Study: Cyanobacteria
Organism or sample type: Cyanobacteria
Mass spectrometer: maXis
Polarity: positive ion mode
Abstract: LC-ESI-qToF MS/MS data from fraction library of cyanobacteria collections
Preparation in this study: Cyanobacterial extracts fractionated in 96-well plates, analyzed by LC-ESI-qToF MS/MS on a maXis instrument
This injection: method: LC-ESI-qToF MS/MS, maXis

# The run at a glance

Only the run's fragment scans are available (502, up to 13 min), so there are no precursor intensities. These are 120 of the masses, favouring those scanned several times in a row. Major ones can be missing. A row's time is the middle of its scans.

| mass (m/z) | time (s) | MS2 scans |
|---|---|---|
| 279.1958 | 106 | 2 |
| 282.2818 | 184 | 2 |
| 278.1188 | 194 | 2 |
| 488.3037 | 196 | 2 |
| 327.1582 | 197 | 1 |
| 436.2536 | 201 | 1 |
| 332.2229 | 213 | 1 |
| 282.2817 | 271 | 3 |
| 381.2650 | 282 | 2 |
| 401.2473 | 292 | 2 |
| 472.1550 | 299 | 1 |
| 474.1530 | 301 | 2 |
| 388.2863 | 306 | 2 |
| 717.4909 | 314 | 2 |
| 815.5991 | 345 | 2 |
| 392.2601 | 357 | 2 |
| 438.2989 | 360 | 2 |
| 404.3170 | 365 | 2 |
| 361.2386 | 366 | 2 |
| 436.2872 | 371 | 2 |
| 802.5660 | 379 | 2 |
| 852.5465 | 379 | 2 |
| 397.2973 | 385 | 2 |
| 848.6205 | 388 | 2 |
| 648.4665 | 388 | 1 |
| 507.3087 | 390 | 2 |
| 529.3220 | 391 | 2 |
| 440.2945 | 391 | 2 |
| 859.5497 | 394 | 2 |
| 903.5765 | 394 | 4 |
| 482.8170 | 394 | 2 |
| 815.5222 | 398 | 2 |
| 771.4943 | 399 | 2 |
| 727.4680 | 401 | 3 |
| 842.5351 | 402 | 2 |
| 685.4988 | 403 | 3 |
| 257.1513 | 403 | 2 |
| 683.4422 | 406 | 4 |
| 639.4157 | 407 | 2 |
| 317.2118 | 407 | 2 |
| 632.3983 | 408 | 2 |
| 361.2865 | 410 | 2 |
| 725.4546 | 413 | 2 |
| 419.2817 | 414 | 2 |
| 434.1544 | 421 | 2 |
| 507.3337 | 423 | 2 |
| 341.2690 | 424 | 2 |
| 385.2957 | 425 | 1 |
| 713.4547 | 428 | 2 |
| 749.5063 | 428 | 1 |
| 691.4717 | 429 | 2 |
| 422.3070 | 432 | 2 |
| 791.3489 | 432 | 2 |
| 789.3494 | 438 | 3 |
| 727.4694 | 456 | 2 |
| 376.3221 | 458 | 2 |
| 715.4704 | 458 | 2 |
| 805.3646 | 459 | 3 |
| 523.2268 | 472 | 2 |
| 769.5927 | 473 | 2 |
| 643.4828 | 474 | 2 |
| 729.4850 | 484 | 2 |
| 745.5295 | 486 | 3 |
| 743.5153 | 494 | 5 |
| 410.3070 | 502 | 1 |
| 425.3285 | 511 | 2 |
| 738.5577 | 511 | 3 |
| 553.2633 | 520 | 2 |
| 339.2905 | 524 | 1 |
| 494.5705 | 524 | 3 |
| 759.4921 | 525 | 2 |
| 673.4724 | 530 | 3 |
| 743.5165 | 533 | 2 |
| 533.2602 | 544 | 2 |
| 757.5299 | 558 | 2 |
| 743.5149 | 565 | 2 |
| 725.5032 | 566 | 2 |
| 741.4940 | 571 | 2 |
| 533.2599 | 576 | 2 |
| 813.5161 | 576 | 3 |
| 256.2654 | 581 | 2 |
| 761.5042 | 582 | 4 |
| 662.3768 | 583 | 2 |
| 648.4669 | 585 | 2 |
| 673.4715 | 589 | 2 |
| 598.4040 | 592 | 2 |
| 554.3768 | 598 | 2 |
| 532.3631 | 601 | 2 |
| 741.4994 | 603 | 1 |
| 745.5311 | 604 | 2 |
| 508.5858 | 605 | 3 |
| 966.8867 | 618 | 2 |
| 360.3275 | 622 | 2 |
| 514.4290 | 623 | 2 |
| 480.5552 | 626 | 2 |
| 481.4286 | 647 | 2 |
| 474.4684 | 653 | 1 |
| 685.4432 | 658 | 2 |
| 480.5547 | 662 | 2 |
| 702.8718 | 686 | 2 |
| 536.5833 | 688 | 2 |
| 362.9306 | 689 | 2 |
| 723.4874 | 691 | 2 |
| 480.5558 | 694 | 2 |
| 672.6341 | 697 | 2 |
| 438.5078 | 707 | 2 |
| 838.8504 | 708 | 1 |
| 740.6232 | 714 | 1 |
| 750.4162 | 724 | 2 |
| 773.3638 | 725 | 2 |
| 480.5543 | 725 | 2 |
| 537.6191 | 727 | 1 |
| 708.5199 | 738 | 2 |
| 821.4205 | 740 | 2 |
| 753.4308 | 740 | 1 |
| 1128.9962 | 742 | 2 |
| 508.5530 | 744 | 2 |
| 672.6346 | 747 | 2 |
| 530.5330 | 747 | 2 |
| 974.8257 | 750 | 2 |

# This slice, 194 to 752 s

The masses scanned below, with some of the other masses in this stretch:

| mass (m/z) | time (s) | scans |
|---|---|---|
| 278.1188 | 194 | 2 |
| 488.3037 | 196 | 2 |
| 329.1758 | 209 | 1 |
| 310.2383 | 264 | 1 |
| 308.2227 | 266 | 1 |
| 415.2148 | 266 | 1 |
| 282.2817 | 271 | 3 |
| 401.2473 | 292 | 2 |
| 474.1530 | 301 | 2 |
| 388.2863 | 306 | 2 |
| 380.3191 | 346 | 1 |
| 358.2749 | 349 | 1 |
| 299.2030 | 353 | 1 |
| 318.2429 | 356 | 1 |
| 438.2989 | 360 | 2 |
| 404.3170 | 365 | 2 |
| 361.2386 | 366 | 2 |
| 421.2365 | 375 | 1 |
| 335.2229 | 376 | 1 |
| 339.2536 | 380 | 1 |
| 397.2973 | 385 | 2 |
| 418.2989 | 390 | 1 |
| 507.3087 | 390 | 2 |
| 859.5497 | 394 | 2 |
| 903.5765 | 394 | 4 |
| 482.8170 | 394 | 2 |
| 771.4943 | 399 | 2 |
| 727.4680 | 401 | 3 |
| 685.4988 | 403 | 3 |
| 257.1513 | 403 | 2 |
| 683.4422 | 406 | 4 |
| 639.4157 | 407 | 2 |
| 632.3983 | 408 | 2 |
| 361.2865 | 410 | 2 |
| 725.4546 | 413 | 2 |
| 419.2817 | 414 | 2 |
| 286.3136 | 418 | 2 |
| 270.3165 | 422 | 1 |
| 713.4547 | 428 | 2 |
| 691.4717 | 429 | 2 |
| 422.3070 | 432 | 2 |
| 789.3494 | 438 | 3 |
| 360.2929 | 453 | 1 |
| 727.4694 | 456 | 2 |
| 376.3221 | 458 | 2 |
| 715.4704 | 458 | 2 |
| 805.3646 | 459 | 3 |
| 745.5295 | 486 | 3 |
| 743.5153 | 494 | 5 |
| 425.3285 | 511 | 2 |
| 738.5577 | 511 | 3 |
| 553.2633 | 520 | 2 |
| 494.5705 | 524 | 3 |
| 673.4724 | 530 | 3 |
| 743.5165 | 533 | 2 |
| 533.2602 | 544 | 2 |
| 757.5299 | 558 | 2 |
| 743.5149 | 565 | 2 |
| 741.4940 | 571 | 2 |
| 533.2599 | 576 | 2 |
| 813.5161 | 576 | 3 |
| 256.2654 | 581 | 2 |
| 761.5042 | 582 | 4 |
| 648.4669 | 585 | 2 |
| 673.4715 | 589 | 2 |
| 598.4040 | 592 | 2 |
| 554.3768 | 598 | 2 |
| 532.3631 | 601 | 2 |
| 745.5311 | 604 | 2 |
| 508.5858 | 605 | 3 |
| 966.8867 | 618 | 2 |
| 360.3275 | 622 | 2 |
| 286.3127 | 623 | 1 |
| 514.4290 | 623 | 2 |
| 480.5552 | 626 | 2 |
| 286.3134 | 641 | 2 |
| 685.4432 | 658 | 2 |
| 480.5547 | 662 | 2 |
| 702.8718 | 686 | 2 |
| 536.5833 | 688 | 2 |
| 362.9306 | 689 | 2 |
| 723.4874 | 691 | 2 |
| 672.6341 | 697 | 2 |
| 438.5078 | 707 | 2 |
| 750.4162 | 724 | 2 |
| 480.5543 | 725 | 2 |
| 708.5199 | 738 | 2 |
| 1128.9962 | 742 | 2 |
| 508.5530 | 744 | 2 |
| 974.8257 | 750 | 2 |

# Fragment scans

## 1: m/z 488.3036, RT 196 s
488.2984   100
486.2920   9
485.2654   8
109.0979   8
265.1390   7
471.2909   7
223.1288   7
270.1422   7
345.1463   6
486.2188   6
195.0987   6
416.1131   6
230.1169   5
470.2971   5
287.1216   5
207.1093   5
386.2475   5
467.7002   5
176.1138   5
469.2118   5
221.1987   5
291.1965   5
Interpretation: Tentative composition C26H43NNaO6+. A better scan would help confirm this.

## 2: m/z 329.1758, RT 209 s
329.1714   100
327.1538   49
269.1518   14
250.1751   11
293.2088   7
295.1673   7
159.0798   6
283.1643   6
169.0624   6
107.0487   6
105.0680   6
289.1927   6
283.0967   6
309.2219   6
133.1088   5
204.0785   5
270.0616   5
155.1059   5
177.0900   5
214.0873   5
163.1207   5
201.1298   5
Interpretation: Tentative composition C20H25O4+.

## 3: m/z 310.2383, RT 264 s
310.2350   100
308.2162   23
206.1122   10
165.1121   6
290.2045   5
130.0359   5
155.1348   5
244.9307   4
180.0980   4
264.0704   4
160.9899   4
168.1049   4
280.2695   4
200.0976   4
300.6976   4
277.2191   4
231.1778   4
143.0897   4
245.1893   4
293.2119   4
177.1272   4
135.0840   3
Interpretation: Tentative composition C16H33NNaO3+. Another ion of the same compound would help confirm this.

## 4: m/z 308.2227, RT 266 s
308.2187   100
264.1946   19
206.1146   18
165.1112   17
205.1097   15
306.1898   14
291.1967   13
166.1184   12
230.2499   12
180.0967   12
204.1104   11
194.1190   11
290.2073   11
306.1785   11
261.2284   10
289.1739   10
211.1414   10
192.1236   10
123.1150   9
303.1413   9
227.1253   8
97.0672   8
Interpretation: Tentative composition C18H30NO3+.

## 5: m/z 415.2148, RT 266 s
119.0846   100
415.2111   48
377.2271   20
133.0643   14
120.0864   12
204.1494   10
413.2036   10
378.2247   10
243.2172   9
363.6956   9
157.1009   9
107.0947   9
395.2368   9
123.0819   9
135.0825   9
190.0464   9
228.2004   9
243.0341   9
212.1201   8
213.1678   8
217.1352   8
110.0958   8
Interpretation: Tentative composition C24H31O6+. A better scan would help confirm this.
Peak formulas, by exact mass:
- m/z 415.2111 C24H31O6+ precursor
- m/z 157.1009 C12H13+
- m/z 133.0643 C9H9O+
- m/z 123.0819 C8H11O+
- m/z 119.0846 C9H11+

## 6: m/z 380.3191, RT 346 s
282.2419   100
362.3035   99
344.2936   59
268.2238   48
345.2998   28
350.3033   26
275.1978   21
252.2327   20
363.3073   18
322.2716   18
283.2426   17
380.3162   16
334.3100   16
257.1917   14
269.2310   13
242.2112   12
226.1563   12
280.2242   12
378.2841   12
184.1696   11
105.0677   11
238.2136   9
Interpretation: Tentative composition C23H42NO3+.
Peak formulas, by exact mass:
- m/z 380.3162 C23H42NO3+ precursor
- m/z 362.3035 C23H40NO2+ (H2O lost)
- m/z 350.3033 C22H40NO2+ (CH2O lost)
- m/z 344.2936 C23H38NO+ (2 H2O lost)
- m/z 334.3100 C22H40NO+ (CH2O2 lost)
- m/z 322.2716 C20H36NO2+ (C3H6O lost)
- m/z 282.2419 C17H32NO2+ (C6H10O lost)
- m/z 280.2242 C17H30NO2+
- m/z 268.2238 C16H30NO2+
- m/z 252.2327 C16H30NO+
- m/z 242.2112 C14H28NO2+
- m/z 238.2136 C15H28NO+
- m/z 184.1696 C11H22NO+

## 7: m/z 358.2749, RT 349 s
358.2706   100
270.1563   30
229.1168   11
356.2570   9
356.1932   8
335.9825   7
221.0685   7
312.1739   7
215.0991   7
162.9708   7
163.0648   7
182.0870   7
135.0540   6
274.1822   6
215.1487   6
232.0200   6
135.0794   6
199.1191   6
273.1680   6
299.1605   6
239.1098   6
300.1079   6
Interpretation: Tentative composition C23H36NO2+. Another ion of the same compound would help confirm this.

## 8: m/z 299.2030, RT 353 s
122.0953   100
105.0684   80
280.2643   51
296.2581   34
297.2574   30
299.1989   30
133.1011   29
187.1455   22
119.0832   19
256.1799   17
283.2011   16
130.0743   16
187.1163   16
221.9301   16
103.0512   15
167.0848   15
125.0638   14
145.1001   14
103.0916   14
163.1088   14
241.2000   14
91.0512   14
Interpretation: Tentative composition C20H27O2+. A better scan would help confirm this. Much of the strong signal is not assigned to this ion.

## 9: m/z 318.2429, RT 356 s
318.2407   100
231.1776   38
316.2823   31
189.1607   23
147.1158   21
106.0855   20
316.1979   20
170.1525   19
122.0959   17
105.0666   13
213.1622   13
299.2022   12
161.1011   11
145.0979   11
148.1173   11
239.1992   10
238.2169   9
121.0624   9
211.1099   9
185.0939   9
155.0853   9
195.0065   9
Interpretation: Tentative composition C20H32NO2+.

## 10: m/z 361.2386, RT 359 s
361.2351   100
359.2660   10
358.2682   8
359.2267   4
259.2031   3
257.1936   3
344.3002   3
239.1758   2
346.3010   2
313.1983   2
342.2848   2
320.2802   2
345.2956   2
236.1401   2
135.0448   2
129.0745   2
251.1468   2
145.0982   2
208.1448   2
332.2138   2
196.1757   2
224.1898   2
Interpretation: Tentative composition C22H33O4+. A better scan would help confirm this.

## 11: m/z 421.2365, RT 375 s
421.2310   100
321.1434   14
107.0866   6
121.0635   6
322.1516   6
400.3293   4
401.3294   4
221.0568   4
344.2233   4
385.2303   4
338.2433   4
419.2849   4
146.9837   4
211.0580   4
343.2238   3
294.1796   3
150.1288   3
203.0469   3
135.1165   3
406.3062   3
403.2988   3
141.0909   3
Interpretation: Tentatively Tri(butoxyethyl)phosphate, CCCCOCCOP(=O)(OCCOCCCC)OCCOCCCC (C18H39O7P, [M+Na]+).
Chance of each structure for C18H39O7P [M+Na]+:
- Tri(butoxyethyl)phosphate, CCCCOCCOP(=O)(OCCOCCCC)OCCOCCCC, p=0.58
- not listed, p=0.42
Peak formulas, by exact mass:
- m/z 421.2310 C18H39NaO7P+ precursor
- m/z 385.2303 C17H38O7P+ (CHNa lost)
- m/z 343.2238 C15H36O6P+ (C3H3NaO lost)
- m/z 321.1434 C12H27NaO6P+
- m/z 146.9837 C4H4O4P+
- m/z 141.0909 C8H13O2+
- m/z 135.1165 C10H15+
- m/z 107.0866 C8H11+

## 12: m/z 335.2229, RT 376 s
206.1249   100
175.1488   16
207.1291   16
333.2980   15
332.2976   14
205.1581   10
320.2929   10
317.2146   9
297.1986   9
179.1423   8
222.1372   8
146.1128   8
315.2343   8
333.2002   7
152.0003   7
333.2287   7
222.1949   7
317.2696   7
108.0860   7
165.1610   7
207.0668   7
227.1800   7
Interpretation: Tentative composition C18H32NaO4+. A better scan would help confirm this. Much of the strong signal is not assigned to this ion.

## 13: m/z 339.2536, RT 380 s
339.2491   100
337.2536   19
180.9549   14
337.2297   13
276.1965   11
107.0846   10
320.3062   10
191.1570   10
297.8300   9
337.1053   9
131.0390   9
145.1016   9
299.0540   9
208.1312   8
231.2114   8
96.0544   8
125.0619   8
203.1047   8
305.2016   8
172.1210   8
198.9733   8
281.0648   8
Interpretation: Tentative composition C20H35O4+. Another ion of the same compound would help confirm this.

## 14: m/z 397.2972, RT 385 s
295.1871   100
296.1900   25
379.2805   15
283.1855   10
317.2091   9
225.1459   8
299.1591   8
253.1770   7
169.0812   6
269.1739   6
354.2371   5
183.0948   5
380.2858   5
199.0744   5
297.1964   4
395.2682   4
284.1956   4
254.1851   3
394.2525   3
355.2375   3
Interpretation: C23H41O5+; most likely C23H40O5 as [M+H]+. No structure assigned. A better scan would help confirm this.
Chance of each structure for C23H40O5 [M+H]+:
- CCCCCCC(C)(C)c1ccc(OCCOCCOCCOCCO)cc1, p=0.31
- CCCC(C)(CC(C)C)c1ccc(OCCOCCOCCOCCO)cc1, p=0.04
- CCC(C)CCC(CC)c1ccc(OCCOCCOCCOCCO)cc1, p=0.03
- not listed, p=0.62
Peak formulas, by exact mass:
- m/z 379.2805 C23H39O4+ (H2O lost)
- m/z 317.2091 C20H29O3+
- m/z 295.1871 C17H27O4+
- m/z 269.1739 C15H25O4+
- m/z 253.1770 C15H25O3+
- m/z 225.1459 C13H21O3+

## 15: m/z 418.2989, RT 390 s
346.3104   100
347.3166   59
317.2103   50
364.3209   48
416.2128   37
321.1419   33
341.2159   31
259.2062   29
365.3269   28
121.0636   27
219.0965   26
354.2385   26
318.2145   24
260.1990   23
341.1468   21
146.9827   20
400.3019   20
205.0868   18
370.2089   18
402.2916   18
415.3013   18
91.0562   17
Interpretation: Tentative composition C25H40NO4+. A better scan would help confirm this. Much of the strong signal is not assigned to this ion.

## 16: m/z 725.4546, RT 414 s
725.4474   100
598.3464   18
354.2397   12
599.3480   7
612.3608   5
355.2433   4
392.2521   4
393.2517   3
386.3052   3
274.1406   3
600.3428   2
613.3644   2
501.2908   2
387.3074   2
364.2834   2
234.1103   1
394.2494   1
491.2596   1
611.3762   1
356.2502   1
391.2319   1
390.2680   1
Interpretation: Tentative composition C38H62N4NaO8+. A better scan would help confirm this.

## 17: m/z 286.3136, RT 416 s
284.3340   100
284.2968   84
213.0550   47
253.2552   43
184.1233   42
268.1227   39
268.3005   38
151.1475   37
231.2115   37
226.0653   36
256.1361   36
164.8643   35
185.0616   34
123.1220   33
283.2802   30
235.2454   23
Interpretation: Tentative composition C18H40NO+. A better scan would help confirm this.

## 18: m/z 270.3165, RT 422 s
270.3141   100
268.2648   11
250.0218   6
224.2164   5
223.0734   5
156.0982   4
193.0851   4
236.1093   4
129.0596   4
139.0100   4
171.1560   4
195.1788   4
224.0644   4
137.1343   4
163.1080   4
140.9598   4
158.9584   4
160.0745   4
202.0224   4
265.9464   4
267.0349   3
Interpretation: Tentative composition C18H40N+. A better scan would help confirm this.

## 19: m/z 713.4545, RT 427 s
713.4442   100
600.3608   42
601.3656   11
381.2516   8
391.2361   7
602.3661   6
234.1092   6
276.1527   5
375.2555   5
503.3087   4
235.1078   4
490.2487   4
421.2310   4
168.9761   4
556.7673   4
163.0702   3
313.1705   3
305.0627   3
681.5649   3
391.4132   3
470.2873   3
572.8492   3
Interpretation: C37H62N4NaO8+; most likely C37H62N4O8 as [M+Na]+. No structure assigned. A better scan would help confirm this.
Peak formulas, by exact mass:
- m/z 713.4442 C37H62N4NaO8+ precursor
- m/z 163.0702 C5H11N2O4+

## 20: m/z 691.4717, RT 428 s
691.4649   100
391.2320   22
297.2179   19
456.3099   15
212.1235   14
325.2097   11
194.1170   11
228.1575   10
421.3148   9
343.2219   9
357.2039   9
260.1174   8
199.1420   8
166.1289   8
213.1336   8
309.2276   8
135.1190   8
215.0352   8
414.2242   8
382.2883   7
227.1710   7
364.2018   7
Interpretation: Elutes with scan 19, and together they fit one molecule, C37H62N4O8, as [M+Na]+ there and [M+H]+ here. That would make the ion C37H63N4O8+.
Peak formulas, by exact mass:
- m/z 691.4649 C37H63N4O8+ precursor
- m/z 260.1174 C17H14N3+
- m/z 228.1575 C12H22NO3+
- m/z 213.1336 C9H17N4O2+
- m/z 212.1235 C6H18N3O5+
- m/z 199.1420 C10H19N2O2+
- m/z 194.1170 C11H16NO2+

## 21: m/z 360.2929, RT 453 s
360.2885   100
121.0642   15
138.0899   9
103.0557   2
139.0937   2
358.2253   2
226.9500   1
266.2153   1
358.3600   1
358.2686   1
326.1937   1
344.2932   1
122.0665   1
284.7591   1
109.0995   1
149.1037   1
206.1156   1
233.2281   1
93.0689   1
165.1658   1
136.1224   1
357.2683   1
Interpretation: C23H38NO2+; most likely C23H37NO2 as [M+H]+. No structure assigned.
Peak formulas, by exact mass:
- m/z 360.2885 C23H38NO2+ precursor
- m/z 233.2281 C17H29+
- m/z 206.1156 C12H16NO2+
- m/z 138.0899 C8H12NO+
- m/z 121.0642 C8H9O+
- m/z 109.0995 C8H13+
- m/z 103.0557 C8H7+
- m/z 93.0689 C7H9+

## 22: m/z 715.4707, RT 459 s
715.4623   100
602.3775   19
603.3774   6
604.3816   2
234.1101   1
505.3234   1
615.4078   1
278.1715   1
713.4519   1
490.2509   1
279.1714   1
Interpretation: C37H64N4NaO8+; most likely C37H64N4O8 as [M+Na]+. No structure assigned. Class: Peptidomimetics.
Chance of each structure for C37H64N4O8 [M+Na]+:
- Veraguamide I, (rel)-, CCCCCC1OC(=O)C(C(C)C)N(C)C(=O)C2CCCN2C(=O)C(C(C)CC)OC(=O)C(C(C)C)N(C)C(=O)C(C(C)C)N=C(O)C1C, p=0.48
- CCCCCCC1OC(=O)C(C(C)C)N(C)C(=O)C2CCCN2C(=O)C(C(C)C)OC(=O)C(C(C)C)N(C)C(=O)C(C(C)C)NC(=O)C1C (in silico), p=0.04
- not listed, p=0.48

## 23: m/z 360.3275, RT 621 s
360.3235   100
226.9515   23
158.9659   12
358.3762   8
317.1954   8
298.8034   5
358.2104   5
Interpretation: Tentative composition C22H43NNaO+. Another ion of the same compound would help confirm this.

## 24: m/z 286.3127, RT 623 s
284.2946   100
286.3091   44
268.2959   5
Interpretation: Tentative composition C18H40NO+.

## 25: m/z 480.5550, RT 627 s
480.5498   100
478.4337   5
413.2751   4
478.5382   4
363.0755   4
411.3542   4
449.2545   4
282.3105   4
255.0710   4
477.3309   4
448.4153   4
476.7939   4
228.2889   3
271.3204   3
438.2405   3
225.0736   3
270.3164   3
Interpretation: Tentative composition C33H70N+. A better scan would help confirm this.

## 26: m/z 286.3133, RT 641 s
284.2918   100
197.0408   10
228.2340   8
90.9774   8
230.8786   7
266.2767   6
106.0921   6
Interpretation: Ion formula C18H40NO+; adduct and structure open. A better scan would help confirm this. Much of the strong signal is not assigned to this ion.

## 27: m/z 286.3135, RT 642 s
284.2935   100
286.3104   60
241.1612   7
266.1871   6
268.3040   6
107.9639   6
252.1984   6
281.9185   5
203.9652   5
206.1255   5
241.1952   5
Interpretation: Tentative composition C18H40NO+. A better scan would help confirm this.

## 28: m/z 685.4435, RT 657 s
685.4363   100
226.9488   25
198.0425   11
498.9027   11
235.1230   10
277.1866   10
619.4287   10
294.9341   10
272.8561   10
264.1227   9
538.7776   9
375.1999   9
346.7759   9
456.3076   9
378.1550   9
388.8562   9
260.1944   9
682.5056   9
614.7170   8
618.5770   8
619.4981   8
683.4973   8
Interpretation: Tentative composition C42H63NaO4P+. Another ion of the same compound would help confirm this.

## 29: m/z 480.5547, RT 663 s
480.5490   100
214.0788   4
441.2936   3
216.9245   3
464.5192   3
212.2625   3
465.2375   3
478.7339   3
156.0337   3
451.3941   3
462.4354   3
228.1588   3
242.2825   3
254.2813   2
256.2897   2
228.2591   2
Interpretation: Tentative composition C33H70N+. A better scan would help confirm this.

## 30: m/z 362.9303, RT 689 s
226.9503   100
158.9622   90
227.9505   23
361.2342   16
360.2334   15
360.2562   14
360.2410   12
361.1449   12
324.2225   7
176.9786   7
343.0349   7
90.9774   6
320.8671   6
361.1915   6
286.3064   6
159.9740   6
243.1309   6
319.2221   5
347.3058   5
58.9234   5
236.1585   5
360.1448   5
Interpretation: Likely inorganic or metal-containing ion.

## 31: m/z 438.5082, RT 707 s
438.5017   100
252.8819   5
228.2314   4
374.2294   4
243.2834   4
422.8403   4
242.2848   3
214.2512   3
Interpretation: Tentative composition C30H64N+. A better scan would help confirm this.

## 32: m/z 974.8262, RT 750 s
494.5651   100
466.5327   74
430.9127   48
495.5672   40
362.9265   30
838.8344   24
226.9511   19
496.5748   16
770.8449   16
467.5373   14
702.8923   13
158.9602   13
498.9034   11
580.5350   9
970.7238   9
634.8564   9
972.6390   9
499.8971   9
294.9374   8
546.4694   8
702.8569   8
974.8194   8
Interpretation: Tentative composition C63H108NO6+. A better scan would help confirm this. Much of the strong signal is not assigned to this ion.

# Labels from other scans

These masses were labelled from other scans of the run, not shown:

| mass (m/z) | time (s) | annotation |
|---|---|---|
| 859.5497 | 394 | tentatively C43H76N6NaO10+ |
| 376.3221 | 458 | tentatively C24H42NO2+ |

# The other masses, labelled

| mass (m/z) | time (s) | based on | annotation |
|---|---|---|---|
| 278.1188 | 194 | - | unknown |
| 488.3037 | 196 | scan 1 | tentatively C26H43NNaO6+ |
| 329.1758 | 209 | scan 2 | tentatively C20H25O4+ |
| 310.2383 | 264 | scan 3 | tentatively C16H33NNaO3+ |
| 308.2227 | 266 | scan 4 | tentatively C18H30NO3+ |
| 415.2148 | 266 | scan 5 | tentatively C24H31O6+ |
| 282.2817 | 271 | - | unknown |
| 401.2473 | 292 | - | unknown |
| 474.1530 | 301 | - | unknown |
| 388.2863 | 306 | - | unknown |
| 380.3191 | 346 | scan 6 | tentatively C23H42NO3+ |
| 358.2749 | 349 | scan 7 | tentatively C23H36NO2+ |
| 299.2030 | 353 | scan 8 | tentatively C20H27O2+ (the spectrum may be mixed) |
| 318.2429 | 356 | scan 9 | tentatively C20H32NO2+ |
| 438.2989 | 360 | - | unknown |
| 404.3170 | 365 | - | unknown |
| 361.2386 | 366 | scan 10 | tentatively C22H33O4+ |
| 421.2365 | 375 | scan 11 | tentatively Tri(butoxyethyl)phosphate, C18H39O7P [M+Na]+, usually a lab contaminant |
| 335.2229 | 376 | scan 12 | tentatively C18H32NaO4+ (the spectrum may be mixed) |
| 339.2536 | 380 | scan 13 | tentatively C20H35O4+ |
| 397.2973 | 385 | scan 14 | probably C23H40O5 [M+H]+ |
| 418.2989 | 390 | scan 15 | tentatively C25H40NO4+ (the spectrum may be mixed) |
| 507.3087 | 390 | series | probably an ethoxylated polymer, one of a series 44.026 Da apart in neutral mass |
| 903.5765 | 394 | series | probably an ethoxylated polymer, one of a series 44.026 Da apart in neutral mass |
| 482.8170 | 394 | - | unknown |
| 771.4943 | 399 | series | probably an ethoxylated polymer, one of a series 44.026 Da apart in neutral mass |
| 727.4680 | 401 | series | probably an ethoxylated polymer, one of a series 44.026 Da apart in neutral mass |
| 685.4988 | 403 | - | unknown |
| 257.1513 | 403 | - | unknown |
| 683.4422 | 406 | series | probably an ethoxylated polymer, one of a series 44.026 Da apart in neutral mass |
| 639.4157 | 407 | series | probably an ethoxylated polymer, one of a series 44.026 Da apart in neutral mass |
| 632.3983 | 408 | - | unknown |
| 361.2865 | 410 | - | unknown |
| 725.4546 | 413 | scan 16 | tentatively C38H62N4NaO8+ |
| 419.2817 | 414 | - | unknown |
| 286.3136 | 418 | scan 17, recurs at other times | tentatively C18H40NO+ (perhaps background, or a peak's tail) |
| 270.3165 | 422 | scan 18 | tentatively C18H40N+ |
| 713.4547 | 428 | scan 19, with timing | probably [M+Na]+ of the molecule that gives 691.4717 (C37H62N4O8) |
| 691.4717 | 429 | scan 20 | probably C37H62N4O8 [M+H]+ |
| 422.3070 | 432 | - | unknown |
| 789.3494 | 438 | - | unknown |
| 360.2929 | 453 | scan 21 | probably C23H37NO2 [M+H]+ |
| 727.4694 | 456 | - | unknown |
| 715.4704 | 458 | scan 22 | probably C37H64N4O8 [M+Na]+ |
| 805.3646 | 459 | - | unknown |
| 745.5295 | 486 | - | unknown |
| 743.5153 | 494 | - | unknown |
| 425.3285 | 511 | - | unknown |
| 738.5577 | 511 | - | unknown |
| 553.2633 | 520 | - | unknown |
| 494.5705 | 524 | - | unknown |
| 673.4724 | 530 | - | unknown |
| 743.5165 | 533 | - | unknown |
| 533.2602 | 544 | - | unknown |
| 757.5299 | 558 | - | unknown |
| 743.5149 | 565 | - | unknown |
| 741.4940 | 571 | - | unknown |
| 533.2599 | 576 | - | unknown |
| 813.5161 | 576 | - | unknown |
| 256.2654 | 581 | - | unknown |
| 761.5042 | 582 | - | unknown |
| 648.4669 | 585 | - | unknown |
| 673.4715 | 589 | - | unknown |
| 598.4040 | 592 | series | probably an ethoxylated polymer, one of a series 44.026 Da apart in neutral mass |
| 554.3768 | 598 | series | probably an ethoxylated polymer, one of a series 44.026 Da apart in neutral mass |
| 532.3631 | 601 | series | probably an ethoxylated polymer, one of a series 44.026 Da apart in neutral mass |
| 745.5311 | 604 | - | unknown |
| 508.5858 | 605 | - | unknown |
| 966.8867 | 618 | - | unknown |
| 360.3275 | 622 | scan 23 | tentatively C22H43NNaO+ |
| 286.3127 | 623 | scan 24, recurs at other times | tentatively C18H40NO+ (perhaps background, or a peak's tail) |
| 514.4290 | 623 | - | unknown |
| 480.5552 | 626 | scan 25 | tentatively C33H70N+ |
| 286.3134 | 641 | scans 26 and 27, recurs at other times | probably C18H40NO+ (the spectrum may be mixed) (perhaps background, or a peak's tail) |
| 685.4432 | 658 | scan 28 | tentatively C42H63NaO4P+ |
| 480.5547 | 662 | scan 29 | tentatively C33H70N+ |
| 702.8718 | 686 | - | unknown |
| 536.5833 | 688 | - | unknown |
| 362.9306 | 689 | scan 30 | probably an inorganic or metal-containing ion |
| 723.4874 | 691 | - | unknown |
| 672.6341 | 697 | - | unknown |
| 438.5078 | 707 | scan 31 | tentatively C30H64N+ |
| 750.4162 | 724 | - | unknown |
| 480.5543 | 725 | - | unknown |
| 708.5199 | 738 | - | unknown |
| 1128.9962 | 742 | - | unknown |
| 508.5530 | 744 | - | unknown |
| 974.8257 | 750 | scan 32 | tentatively C63H108NO6+ (the spectrum may be mixed) |

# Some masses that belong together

- At 429 s, 2 masses probably come from one molecule, C37H62N4O8: 691.4717 [M+H]+ and 713.4547 [M+Na]+.